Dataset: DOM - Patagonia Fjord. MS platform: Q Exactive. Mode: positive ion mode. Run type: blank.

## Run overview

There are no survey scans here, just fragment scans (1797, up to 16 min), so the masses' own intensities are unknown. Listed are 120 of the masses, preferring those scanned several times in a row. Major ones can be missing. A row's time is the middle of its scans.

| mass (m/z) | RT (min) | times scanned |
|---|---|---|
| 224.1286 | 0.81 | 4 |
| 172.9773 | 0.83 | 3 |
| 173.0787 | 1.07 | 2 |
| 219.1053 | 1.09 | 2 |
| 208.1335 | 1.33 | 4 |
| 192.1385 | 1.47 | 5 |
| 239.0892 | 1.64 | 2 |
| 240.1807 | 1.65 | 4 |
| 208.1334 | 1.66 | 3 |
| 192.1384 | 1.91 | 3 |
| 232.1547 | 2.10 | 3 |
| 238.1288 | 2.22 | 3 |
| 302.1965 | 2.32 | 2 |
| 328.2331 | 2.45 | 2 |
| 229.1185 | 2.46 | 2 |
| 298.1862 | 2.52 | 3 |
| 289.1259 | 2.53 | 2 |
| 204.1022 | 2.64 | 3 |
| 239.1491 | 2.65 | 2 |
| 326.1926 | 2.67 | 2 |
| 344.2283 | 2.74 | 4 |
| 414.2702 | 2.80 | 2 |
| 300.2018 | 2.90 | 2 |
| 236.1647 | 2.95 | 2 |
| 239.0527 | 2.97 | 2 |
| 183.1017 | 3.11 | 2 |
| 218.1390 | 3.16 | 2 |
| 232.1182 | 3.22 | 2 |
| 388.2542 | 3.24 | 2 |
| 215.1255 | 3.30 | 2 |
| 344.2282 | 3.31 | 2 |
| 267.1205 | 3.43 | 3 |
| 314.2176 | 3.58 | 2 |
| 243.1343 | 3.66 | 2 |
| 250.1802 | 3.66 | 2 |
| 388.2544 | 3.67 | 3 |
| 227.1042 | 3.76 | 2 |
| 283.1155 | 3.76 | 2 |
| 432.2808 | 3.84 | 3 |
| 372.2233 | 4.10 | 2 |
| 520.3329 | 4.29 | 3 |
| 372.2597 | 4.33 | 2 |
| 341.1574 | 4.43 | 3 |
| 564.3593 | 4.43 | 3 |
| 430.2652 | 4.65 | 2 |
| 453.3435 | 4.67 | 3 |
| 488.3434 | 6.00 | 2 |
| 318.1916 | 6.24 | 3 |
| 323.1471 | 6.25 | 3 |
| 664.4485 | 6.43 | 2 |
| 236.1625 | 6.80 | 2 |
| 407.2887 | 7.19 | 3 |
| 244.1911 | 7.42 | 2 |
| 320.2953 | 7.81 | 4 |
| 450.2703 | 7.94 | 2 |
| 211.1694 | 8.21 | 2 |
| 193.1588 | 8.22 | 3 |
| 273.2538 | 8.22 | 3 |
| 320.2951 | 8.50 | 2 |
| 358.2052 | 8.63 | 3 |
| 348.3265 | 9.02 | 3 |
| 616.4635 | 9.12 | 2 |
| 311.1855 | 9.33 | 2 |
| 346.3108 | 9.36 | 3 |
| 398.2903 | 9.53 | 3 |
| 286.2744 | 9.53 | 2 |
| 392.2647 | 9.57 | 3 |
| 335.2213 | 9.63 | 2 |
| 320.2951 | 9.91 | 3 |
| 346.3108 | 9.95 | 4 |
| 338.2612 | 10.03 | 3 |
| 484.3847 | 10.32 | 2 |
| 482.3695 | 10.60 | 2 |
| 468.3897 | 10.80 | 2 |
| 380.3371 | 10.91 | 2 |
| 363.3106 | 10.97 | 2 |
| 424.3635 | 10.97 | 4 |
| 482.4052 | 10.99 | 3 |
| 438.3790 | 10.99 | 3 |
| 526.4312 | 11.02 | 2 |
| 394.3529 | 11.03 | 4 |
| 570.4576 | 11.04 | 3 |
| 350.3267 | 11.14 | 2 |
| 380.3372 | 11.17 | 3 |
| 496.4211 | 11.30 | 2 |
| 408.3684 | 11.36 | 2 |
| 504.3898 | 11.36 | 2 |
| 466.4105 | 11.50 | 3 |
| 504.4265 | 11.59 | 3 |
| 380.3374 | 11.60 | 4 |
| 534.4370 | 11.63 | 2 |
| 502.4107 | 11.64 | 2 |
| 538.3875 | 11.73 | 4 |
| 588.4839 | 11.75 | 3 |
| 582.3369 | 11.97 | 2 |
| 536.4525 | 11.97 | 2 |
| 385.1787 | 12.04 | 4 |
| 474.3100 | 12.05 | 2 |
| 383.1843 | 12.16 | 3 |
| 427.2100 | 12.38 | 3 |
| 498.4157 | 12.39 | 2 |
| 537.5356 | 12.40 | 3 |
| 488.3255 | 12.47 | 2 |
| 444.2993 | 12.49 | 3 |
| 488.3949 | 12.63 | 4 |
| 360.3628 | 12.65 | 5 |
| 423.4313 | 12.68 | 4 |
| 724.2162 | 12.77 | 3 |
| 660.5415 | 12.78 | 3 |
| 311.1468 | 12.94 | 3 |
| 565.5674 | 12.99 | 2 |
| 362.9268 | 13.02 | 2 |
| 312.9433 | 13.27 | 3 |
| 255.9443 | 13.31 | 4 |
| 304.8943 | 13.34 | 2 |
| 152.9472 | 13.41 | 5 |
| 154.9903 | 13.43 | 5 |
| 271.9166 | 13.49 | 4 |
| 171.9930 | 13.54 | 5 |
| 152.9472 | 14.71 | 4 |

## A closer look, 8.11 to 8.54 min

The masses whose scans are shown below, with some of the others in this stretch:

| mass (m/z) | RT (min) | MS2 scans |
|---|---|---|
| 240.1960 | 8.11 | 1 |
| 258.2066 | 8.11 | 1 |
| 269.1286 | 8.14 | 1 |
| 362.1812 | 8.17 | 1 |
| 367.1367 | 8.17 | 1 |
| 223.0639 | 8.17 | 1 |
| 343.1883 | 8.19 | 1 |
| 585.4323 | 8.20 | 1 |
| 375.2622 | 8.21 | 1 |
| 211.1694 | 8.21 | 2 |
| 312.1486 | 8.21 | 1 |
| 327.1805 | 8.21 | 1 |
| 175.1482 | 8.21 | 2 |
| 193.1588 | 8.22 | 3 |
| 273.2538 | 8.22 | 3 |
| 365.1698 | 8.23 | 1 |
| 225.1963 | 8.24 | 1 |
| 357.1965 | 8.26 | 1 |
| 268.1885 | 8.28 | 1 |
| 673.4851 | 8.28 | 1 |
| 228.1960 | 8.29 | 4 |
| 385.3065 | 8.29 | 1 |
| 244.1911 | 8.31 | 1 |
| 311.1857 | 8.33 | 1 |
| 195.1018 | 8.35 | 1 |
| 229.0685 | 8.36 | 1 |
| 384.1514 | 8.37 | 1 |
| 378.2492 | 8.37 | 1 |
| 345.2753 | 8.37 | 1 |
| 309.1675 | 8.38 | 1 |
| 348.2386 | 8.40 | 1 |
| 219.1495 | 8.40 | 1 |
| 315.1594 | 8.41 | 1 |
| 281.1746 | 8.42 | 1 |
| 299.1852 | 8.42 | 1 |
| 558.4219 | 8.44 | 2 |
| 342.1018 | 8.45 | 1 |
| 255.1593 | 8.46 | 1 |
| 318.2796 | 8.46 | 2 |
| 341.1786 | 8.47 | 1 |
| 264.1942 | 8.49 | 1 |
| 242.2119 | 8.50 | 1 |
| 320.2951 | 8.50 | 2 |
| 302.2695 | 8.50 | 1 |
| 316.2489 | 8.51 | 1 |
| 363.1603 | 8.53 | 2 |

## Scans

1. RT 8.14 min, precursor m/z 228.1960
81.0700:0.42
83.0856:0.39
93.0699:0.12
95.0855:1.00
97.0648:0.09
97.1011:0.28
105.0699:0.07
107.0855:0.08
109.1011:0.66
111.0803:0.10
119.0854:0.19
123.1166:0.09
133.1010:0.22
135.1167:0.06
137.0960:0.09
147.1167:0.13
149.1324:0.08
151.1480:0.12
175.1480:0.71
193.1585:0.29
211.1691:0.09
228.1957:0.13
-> The ion is C13H26NO2+. Estimated probability 1.00. Class: Fatty Acyls.
Assigned peaks:
- 228.1957 C13H26NO2+ (precursor)
- 211.1691 C13H23O2+ loss of NH3
- 193.1585 C13H21O+ loss of H2O + NH3
- 175.1480 C13H19+ loss of 2 H2O + NH3
- 151.1480 C11H19+ loss of C2H7NO2
- 149.1324 C11H17+
- 147.1167 C11H15+
- 135.1167 C10H15+
- 133.1010 C10H13+
- 123.1166 C9H15+
- 119.0854 C9H11+
- 111.0803 C7H11O+
- 109.1011 C8H13+
- 107.0855 C8H11+
- 105.0699 C8H9+
- 97.1011 C7H13+
- 97.0648 C6H9O+
- 95.0855 C7H11+
- 93.0699 C7H9+
- 83.0856 C6H11+
- 81.0700 C6H9+

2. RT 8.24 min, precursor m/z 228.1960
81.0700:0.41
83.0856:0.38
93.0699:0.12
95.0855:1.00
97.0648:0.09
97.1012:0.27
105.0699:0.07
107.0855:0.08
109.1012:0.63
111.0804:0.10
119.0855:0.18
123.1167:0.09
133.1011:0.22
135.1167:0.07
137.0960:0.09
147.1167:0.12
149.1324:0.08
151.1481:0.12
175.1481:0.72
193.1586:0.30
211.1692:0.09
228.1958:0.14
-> The ion is C13H26NO2+. Estimated probability 1.00. Class: Fatty Acyls.
Assigned peaks:
- 228.1958 C13H26NO2+ (precursor)
- 211.1692 C13H23O2+ loss of NH3
- 193.1586 C13H21O+ loss of H2O + NH3
- 175.1481 C13H19+ loss of 2 H2O + NH3
- 151.1481 C11H19+ loss of C2H7NO2
- 149.1324 C11H17+
- 147.1167 C11H15+
- 135.1167 C10H15+
- 133.1011 C10H13+
- 123.1167 C9H15+
- 119.0855 C9H11+
- 111.0804 C7H11O+
- 109.1012 C8H13+
- 107.0855 C8H11+
- 105.0699 C8H9+
- 97.1012 C7H13+
- 97.0648 C6H9O+
- 95.0855 C7H11+
- 93.0699 C7H9+
- 83.0856 C6H11+
- 81.0700 C6H9+

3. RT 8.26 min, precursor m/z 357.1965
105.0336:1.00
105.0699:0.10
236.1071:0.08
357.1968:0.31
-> The ion is C24H25N2O+. Estimated probability 0.99.
Assigned peaks:
- 357.1968 C24H25N2O+ (precursor)
- 236.1071 C16H14NO+
- 105.0699 C8H9+
- 105.0336 C7H5O+

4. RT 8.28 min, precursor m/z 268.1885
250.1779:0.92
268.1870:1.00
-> C13H27NNaO3+; most likely C13H27NO3 as [M+Na]+. No structure assigned. Estimated probability 0.74.
Assigned peaks:
- 268.1870 C13H27NNaO3+ (precursor)
- 250.1779 C13H25NNaO2+ loss of H2O

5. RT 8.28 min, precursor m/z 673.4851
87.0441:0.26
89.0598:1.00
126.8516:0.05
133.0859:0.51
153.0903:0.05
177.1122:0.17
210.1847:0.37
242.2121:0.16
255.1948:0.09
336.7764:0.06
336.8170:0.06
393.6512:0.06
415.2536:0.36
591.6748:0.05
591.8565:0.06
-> Small ions: 133.0859 C6H13O3+, 89.0598 C4H9O2+, 87.0441 C4H7O2+. Often a marker: 133.0859 (polyethylene glycol unit), 89.0598 (polyethylene glycol unit); isomers are possible. Candidate ion formulas, none certain: C32H69N2O12+, score 0.13. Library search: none.

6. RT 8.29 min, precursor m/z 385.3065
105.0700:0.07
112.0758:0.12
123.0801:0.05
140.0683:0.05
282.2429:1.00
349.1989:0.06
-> C21H41N2O4+; most likely C21H40N2O4 as [M+H]+. No structure assigned. Estimated probability 0.71. Class: Carboxylic acids and derivatives.
Assigned peaks:
- 282.2429 C17H32NO2+
- 123.0801 C8H11O+
- 112.0758 C6H10NO+
- 105.0700 C8H9+

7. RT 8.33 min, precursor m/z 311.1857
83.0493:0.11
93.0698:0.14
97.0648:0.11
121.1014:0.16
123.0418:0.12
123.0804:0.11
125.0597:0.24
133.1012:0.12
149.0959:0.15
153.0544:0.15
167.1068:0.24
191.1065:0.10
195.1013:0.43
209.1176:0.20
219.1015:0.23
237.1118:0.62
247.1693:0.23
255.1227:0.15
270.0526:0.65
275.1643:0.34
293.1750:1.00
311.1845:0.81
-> The ion is C17H27O5+. Estimated probability 0.95.
Assigned peaks:
- 311.1845 C17H27O5+ (precursor)
- 293.1750 C17H25O4+ loss of H2O
- 275.1643 C17H23O3+ loss of 2 H2O
- 255.1227 C13H19O5+ loss of C4H8
- 247.1693 C16H23O2+ loss of CH2O2 + H2O
- 237.1118 C13H17O4+ loss of C4H10O
- 209.1176 C12H17O3+
- 195.1013 C11H15O3+
- 191.1065 C12H15O2+
- 167.1068 C10H15O2+
- 153.0544 C8H9O3+
- 149.0959 C10H13O+
- 133.1012 C10H13+
- 125.0597 C7H9O2+
- 123.0804 C8H11O+
- 121.1014 C9H13+
- 97.0648 C6H9O+
- 93.0698 C7H9+
- 83.0493 C5H7O+

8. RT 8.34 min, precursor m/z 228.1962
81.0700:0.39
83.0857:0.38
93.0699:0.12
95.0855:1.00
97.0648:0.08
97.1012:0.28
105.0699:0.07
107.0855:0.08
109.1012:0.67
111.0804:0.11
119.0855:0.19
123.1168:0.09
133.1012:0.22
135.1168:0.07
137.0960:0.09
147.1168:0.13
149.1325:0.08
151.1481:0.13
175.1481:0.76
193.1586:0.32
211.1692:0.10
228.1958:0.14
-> The ion is C13H26NO2+. Estimated probability 1.00. Class: Fatty Acyls.
Assigned peaks:
- 228.1958 C13H26NO2+ (precursor)
- 211.1692 C13H23O2+ loss of NH3
- 193.1586 C13H21O+ loss of H2O + NH3
- 175.1481 C13H19+ loss of 2 H2O + NH3
- 151.1481 C11H19+ loss of C2H7NO2
- 149.1325 C11H17+
- 147.1168 C11H15+
- 135.1168 C10H15+
- 133.1012 C10H13+
- 123.1168 C9H15+
- 119.0855 C9H11+
- 111.0804 C7H11O+
- 109.1012 C8H13+
- 107.0855 C8H11+
- 105.0699 C8H9+
- 97.1012 C7H13+
- 97.0648 C6H9O+
- 95.0855 C7H11+
- 93.0699 C7H9+
- 83.0857 C6H11+
- 81.0700 C6H9+

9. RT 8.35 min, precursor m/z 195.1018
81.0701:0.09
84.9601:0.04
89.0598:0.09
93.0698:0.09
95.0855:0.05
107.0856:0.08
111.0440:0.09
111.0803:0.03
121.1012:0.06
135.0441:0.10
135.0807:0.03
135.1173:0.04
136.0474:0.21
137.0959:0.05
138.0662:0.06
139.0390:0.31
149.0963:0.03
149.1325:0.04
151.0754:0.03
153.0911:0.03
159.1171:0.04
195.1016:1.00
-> C11H15O3+; most likely C11H14O3 as [M+H]+. No structure assigned. Estimated probability 0.85.
Assigned peaks:
- 195.1016 C11H15O3+ (precursor)
- 153.0911 C9H13O2+ loss of C2H2O
- 151.0754 C9H11O2+ loss of C2H4O
- 149.0963 C10H13O+ loss of CH2O2
- 139.0390 C7H7O3+ loss of C4H8
- 137.0959 C9H13O+ loss of C2H2O2
- 135.0807 C9H11O+ loss of C2H4O2
- 135.0441 C8H7O2+ loss of C3H8O
- 121.1012 C9H13+ loss of C2H2O3
- 111.0803 C7H11O+ loss of C4H4O2
- 111.0440 C6H7O2+ loss of C5H8O
- 107.0856 C8H11+ loss of C3H4O3
- 95.0855 C7H11+
- 93.0698 C7H9+
- 81.0701 C6H9+

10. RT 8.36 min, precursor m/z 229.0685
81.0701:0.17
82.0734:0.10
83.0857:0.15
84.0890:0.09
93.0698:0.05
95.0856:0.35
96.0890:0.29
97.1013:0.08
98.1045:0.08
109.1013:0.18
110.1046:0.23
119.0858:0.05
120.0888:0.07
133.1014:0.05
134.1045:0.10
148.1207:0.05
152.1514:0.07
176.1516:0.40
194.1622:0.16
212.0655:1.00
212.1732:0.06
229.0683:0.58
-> Tentative composition C14H13OS+.

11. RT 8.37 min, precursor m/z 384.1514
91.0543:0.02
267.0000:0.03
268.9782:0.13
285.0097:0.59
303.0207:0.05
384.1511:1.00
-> Reads as siloxane background ion. Estimated probability 0.95.

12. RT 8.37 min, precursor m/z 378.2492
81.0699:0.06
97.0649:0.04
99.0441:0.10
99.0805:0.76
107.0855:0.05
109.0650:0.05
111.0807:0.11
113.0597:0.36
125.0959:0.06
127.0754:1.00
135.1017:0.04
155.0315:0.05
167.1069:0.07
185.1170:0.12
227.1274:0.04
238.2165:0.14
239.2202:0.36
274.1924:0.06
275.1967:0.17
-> Small ions: 127.0754 C7H11O2+, 125.0959 C8H13O+, 113.0597 C6H9O2+, 111.0807 C7H11O+, 109.0650 C7H9O+, 107.0855 C8H11+, 99.0805 C6H11O+, 99.0441 C5H7O2+, 81.0699 C6H9+. No confident formula. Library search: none.

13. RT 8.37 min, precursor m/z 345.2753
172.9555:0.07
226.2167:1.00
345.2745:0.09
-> C18H37N2O4+; most likely C18H36N2O4 as [M+H]+. No structure assigned. Estimated probability 0.86. Class: Carboxylic acids and derivatives.
Assigned peaks:
- 345.2745 C18H37N2O4+ (precursor)
- 226.2167 C14H28NO+
Structure candidates for C18H36N2O4 [M+H]+, most likely first:
- CCCCCCCCCCCC(=O)NCCN(CCO)CC(=O)O 41%
- something else 59%

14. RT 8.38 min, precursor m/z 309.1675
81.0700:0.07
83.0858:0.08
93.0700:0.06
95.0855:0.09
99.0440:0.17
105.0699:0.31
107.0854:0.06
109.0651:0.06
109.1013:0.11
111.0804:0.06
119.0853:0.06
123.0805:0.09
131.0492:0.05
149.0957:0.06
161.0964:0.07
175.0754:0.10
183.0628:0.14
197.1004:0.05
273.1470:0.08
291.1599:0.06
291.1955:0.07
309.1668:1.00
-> Tentative composition C15H26NaO5+. Estimated probability 0.63.
Assigned peaks:
- 309.1668 C15H26NaO5+ (precursor)
- 183.0628 C7H12NaO4+
- 161.0964 C11H13O+
- 149.0957 C10H13O+
- 131.0492 C9H7O+
- 123.0805 C8H11O+
- 119.0853 C9H11+
- 111.0804 C7H11O+
- 109.1013 C8H13+
- 109.0651 C7H9O+
- 107.0854 C8H11+
- 105.0699 C8H9+
- 99.0440 C5H7O2+
- 95.0855 C7H11+
- 93.0700 C7H9+
- 83.0858 C6H11+
- 81.0700 C6H9+

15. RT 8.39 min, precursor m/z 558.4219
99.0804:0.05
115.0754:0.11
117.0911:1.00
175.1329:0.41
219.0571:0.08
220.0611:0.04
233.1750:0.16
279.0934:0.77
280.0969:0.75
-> Likely PPG (9), CC(O)COC(C)COC(C)COC(C)COC(C)COC(C)COC(C)COC(C)COC(C)CO or a close isomer (C27H56O10, [M+NH4]+). Estimated probability 0.70. Class: Organooxygen compounds.
Assigned peaks:
- 233.1750 C12H25O4+
- 175.1329 C9H19O3+
- 117.0911 C6H13O2+
- 115.0754 C6H11O2+
- 99.0804 C6H11O+
Structure candidates for C27H56O10 [M+NH4]+, most likely first:
- PPG (9), CC(O)COC(C)COC(C)COC(C)COC(C)COC(C)COC(C)COC(C)COC(C)CO 40%
- something else 60%

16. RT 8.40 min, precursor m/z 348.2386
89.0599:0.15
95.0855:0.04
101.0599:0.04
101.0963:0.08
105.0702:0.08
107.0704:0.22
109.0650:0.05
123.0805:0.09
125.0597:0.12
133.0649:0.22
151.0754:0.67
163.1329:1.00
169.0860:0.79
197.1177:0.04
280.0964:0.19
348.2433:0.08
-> C17H34NO6+; most likely C17H30O6 as [M+NH4]+. No structure assigned. Estimated probability 0.97.
Assigned peaks:
- 169.0860 C9H13O3+
- 163.1329 C8H19O3+
- 151.0754 C9H11O2+
- 133.0649 C9H9O+
- 125.0597 C7H9O2+
- 123.0805 C8H11O+
- 109.0650 C7H9O+
- 107.0704 C4H11O3+
- 105.0702 C8H9+
- 101.0963 C6H13O+
- 101.0599 C5H9O2+
- 95.0855 C7H11+
- 89.0599 C4H9O2+

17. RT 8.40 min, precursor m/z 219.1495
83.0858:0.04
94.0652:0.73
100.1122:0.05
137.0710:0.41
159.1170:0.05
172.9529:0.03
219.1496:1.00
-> [M+H]+ of C13H18N2O, probably 1-cyclohexyl-3-phenylurea, O=C(Nc1ccccc1)NC1CCCCC1. Estimated probability 0.76. Class: Benzene and substituted derivatives.
Assigned peaks:
- 219.1496 C13H19N2O+ (precursor)
- 159.1170 C12H15+ loss of CH4N2O
- 137.0710 C7H9N2O+ loss of C6H10
- 100.1122 C6H14N+
- 94.0652 C6H8N+
- 83.0858 C6H11+
Structure candidates for C13H18N2O [M+H]+, most likely first:
- 1-cyclohexyl-3-phenylurea, O=C(Nc1ccccc1)NC1CCCCC1 76%
- something else 24%

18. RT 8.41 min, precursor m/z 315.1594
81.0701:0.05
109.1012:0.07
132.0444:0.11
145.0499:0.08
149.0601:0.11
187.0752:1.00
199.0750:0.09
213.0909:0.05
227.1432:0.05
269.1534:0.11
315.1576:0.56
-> The ion is C19H23O4+. Estimated probability 1.00. Class: Prenol lipids.
Assigned peaks:
- 315.1576 C19H23O4+ (precursor)
- 269.1534 C18H21O2+ loss of CH2O2
- 227.1432 C16H19O+ loss of C3H4O3
- 213.0909 C14H13O2+
- 199.0750 C13H11O2+
- 187.0752 C12H11O2+
- 149.0601 C9H9O2+
- 145.0499 C6H9O4+
- 109.1012 C8H13+
- 81.0701 C6H9+

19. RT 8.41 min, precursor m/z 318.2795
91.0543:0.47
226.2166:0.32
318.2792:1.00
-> The ion is C21H36NO+. Estimated probability 1.00. Class: Benzene and substituted derivatives.
Assigned peaks:
- 318.2792 C21H36NO+ (precursor)
- 226.2166 C14H28NO+ loss of C7H8
- 91.0543 C7H7+

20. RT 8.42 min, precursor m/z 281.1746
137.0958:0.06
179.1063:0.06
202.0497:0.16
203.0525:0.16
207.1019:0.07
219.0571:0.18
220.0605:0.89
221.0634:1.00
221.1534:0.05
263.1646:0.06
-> The ion is C16H25O4+. A better scan would help confirm this.

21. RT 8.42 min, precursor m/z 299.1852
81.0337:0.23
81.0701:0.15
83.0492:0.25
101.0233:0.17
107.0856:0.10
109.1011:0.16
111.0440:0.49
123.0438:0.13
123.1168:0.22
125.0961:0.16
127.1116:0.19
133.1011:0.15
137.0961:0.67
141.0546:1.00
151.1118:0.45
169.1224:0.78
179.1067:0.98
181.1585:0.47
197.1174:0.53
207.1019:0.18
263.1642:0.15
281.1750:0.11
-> The ion is C16H27O5+. Estimated probability 0.97.
Assigned peaks:
- 281.1750 C16H25O4+ loss of H2O
- 263.1642 C16H23O3+ loss of 2 H2O
- 197.1174 C11H17O3+
- 181.1585 C12H21O+
- 179.1067 C11H15O2+
- 169.1224 C10H17O2+
- 151.1118 C10H15O+
- 141.0546 C7H9O3+
- 137.0961 C9H13O+
- 133.1011 C10H13+
- 127.1116 C8H15O+
- 125.0961 C8H13O+
- 123.1168 C9H15+
- 123.0438 C7H7O2+
- 111.0440 C6H7O2+
- 109.1011 C8H13+
- 107.0856 C8H11+
- 101.0233 C4H5O3+
- 83.0492 C5H7O+
- 81.0701 C6H9+
- 81.0337 C5H5O+

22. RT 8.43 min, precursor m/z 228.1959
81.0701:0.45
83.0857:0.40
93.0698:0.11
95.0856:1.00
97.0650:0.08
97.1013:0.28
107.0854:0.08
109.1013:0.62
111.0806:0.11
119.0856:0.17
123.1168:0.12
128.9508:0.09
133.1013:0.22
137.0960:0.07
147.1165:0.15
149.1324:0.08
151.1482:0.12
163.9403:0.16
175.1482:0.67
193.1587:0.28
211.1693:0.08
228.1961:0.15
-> The ion is C13H26NO2+. Estimated probability 1.00. Class: Fatty Acyls.
Assigned peaks:
- 228.1961 C13H26NO2+ (precursor)
- 211.1693 C13H23O2+ loss of NH3
- 193.1587 C13H21O+ loss of H2O + NH3
- 175.1482 C13H19+ loss of 2 H2O + NH3
- 151.1482 C11H19+ loss of C2H7NO2
- 149.1324 C11H17+
- 147.1165 C11H15+
- 133.1013 C10H13+
- 123.1168 C9H15+
- 119.0856 C9H11+
- 111.0806 C7H11O+
- 109.1013 C8H13+
- 107.0854 C8H11+
- 97.1013 C7H13+
- 97.0650 C6H9O+
- 95.0856 C7H11+
- 93.0698 C7H9+
- 83.0857 C6H11+
- 81.0701 C6H9+

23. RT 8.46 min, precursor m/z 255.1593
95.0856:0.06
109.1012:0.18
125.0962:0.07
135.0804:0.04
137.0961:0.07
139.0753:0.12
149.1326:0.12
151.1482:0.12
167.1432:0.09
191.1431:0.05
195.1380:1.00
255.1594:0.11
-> The ion is C14H23O4+. Estimated probability 0.99.
Assigned peaks:
- 255.1594 C14H23O4+ (precursor)
- 195.1380 C12H19O2+ loss of C2H4O2
- 191.1431 C13H19O+ loss of CH2O2 + H2O
- 167.1432 C11H19O+ loss of C3H4O3
- 151.1482 C11H19+
- 149.1326 C11H17+
- 139.0753 C8H11O2+
- 137.0961 C9H13O+
- 135.0804 C9H11O+
- 125.0962 C8H13O+
- 109.1012 C8H13+
- 95.0856 C7H11+

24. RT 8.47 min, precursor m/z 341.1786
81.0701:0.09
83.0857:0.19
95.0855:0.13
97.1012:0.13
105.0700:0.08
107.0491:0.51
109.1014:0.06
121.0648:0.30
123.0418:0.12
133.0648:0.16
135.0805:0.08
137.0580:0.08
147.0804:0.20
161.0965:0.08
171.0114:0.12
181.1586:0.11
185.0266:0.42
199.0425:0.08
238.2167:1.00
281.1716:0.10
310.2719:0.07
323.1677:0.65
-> Tentative composition C18H29O4S+. Estimated probability 0.76.
Assigned peaks:
- 323.1677 C18H27O3S+ loss of H2O
- 199.0425 C9H11O3S+
- 185.0266 C8H9O3S+
- 181.1586 C12H21O+
- 171.0114 C7H7O3S+
- 161.0965 C11H13O+
- 147.0804 C10H11O+
- 135.0805 C9H11O+
- 133.0648 C9H9O+
- 121.0648 C8H9O+
- 109.1014 C8H13+
- 107.0491 C7H7O+
- 105.0700 C8H9+
- 97.1012 C7H13+
- 95.0855 C7H11+
- 83.0857 C6H11+
- 81.0701 C6H9+

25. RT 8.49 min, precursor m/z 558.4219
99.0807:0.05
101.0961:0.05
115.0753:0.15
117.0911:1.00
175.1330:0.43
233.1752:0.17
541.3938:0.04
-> [M+NH4]+ of C27H56O10; best candidate, uncertain: PPG (9), CC(O)COC(C)COC(C)COC(C)COC(C)COC(C)COC(C)COC(C)COC(C)CO. Estimated probability 0.67. Class: Organooxygen compounds.
Assigned peaks:
- 541.3938 C27H57O10+ loss of NH3
- 233.1752 C12H25O4+
- 175.1330 C9H19O3+
- 117.0911 C6H13O2+
- 115.0753 C6H11O2+
- 101.0961 C6H13O+
- 99.0807 C6H11O+
Structure candidates for C27H56O10 [M+NH4]+, most likely first:
- PPG (9), CC(O)COC(C)COC(C)COC(C)COC(C)COC(C)COC(C)COC(C)COC(C)CO 67%
- something else 33%

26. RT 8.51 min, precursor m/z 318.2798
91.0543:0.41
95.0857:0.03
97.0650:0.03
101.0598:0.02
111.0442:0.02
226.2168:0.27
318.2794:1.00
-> C21H36NO+; most likely C21H36NO as [M]+. No structure assigned. Estimated probability 0.85. Class: Benzene and substituted derivatives.
Assigned peaks:
- 318.2794 C21H36NO+ (precursor)
- 226.2168 C14H28NO+ loss of C7H8
- 97.0650 C6H9O+
- 95.0857 C7H11+
- 91.0543 C7H7+
Structure candidates for C21H36NO [M]+, most likely first:
- CC(=O)CCCCCCCCCC[N+](C)(C)Cc1ccccc1 (in silico) 23%
- something else 77%

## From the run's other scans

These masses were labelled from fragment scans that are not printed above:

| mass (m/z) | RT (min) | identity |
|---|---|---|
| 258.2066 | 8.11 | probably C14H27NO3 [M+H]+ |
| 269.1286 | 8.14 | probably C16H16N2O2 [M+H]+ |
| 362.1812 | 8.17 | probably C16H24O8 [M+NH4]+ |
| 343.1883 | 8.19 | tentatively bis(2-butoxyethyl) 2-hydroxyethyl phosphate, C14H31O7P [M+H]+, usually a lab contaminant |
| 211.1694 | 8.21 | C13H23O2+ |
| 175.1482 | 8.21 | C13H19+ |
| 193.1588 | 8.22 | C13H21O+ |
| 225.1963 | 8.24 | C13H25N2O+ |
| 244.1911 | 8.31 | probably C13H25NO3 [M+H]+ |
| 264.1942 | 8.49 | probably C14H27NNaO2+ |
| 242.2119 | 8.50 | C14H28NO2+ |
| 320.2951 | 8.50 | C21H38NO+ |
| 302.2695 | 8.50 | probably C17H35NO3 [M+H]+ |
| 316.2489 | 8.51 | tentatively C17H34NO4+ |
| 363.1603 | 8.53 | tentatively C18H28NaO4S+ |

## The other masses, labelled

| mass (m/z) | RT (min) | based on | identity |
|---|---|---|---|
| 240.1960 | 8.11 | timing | probably [M+H-H2O]+ of the molecule that gives 258.2066 (C14H27NO3) |
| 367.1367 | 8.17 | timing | probably [M+Na]+ of the molecule that gives 362.1812 (C16H24O8) |
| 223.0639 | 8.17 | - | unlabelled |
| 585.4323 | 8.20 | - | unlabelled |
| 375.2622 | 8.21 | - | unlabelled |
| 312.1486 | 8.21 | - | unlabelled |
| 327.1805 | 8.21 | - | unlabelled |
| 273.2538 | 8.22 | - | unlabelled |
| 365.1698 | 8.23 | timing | probably [M+Na]+ of the molecule that gives 343.1883 (tentatively bis(2-butoxyethyl) 2-hydroxyethyl phosphate), usually a lab contaminant |
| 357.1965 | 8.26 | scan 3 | C24H25N2O+ |
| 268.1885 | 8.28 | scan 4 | probably C13H27NO3 [M+Na]+ |
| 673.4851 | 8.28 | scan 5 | unlabelled |
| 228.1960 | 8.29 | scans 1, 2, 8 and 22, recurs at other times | C13H26NO2+ (perhaps background, or a peak's tail) |
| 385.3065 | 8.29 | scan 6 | probably C21H40N2O4 [M+H]+ |
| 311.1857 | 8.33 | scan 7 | C17H27O5+ |
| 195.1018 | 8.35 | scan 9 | probably C11H14O3 [M+H]+ |
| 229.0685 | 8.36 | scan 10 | tentatively C14H13OS+ |
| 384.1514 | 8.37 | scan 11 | probably a siloxane background ion |
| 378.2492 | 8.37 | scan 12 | unlabelled |
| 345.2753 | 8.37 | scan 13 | probably C18H36N2O4 [M+H]+ |
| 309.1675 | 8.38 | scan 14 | tentatively C15H26NaO5+ |
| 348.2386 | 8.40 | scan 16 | probably C17H30O6 [M+NH4]+ |
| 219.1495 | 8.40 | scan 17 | likely 1-cyclohexyl-3-phenylurea, C13H18N2O [M+H]+ |
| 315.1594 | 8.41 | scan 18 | C19H23O4+ |
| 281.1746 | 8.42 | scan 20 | probably C16H25O4+ |
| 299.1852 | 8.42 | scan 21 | C16H27O5+ |
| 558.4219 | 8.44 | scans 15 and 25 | likely PPG (9) or an isomer, C27H56O10 [M+NH4]+, usually a lab contaminant |
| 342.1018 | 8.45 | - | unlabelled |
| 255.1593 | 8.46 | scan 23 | C14H23O4+ |
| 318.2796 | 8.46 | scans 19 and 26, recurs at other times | probably C21H36NO [M]+ (perhaps background, or a peak's tail) |
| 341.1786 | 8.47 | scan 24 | tentatively C18H29O4S+ |

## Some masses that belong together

- At 8.11 min, 2 masses probably come from one molecule, C14H27NO3: 258.2066 [M+H]+ and 240.1960 [M+H-H2O]+.
- At 8.17 min, 2 masses probably come from one molecule, C16H24O8: 362.1812 [M+NH4]+ and 367.1367 [M+Na]+.
- At 8.19 min, 2 masses probably come from one molecule, tentatively bis(2-butoxyethyl) 2-hydroxyethyl phosphate (C14H31O7P), usually a lab contaminant: 343.1883 [M+H]+ and 365.1698 [M+Na]+.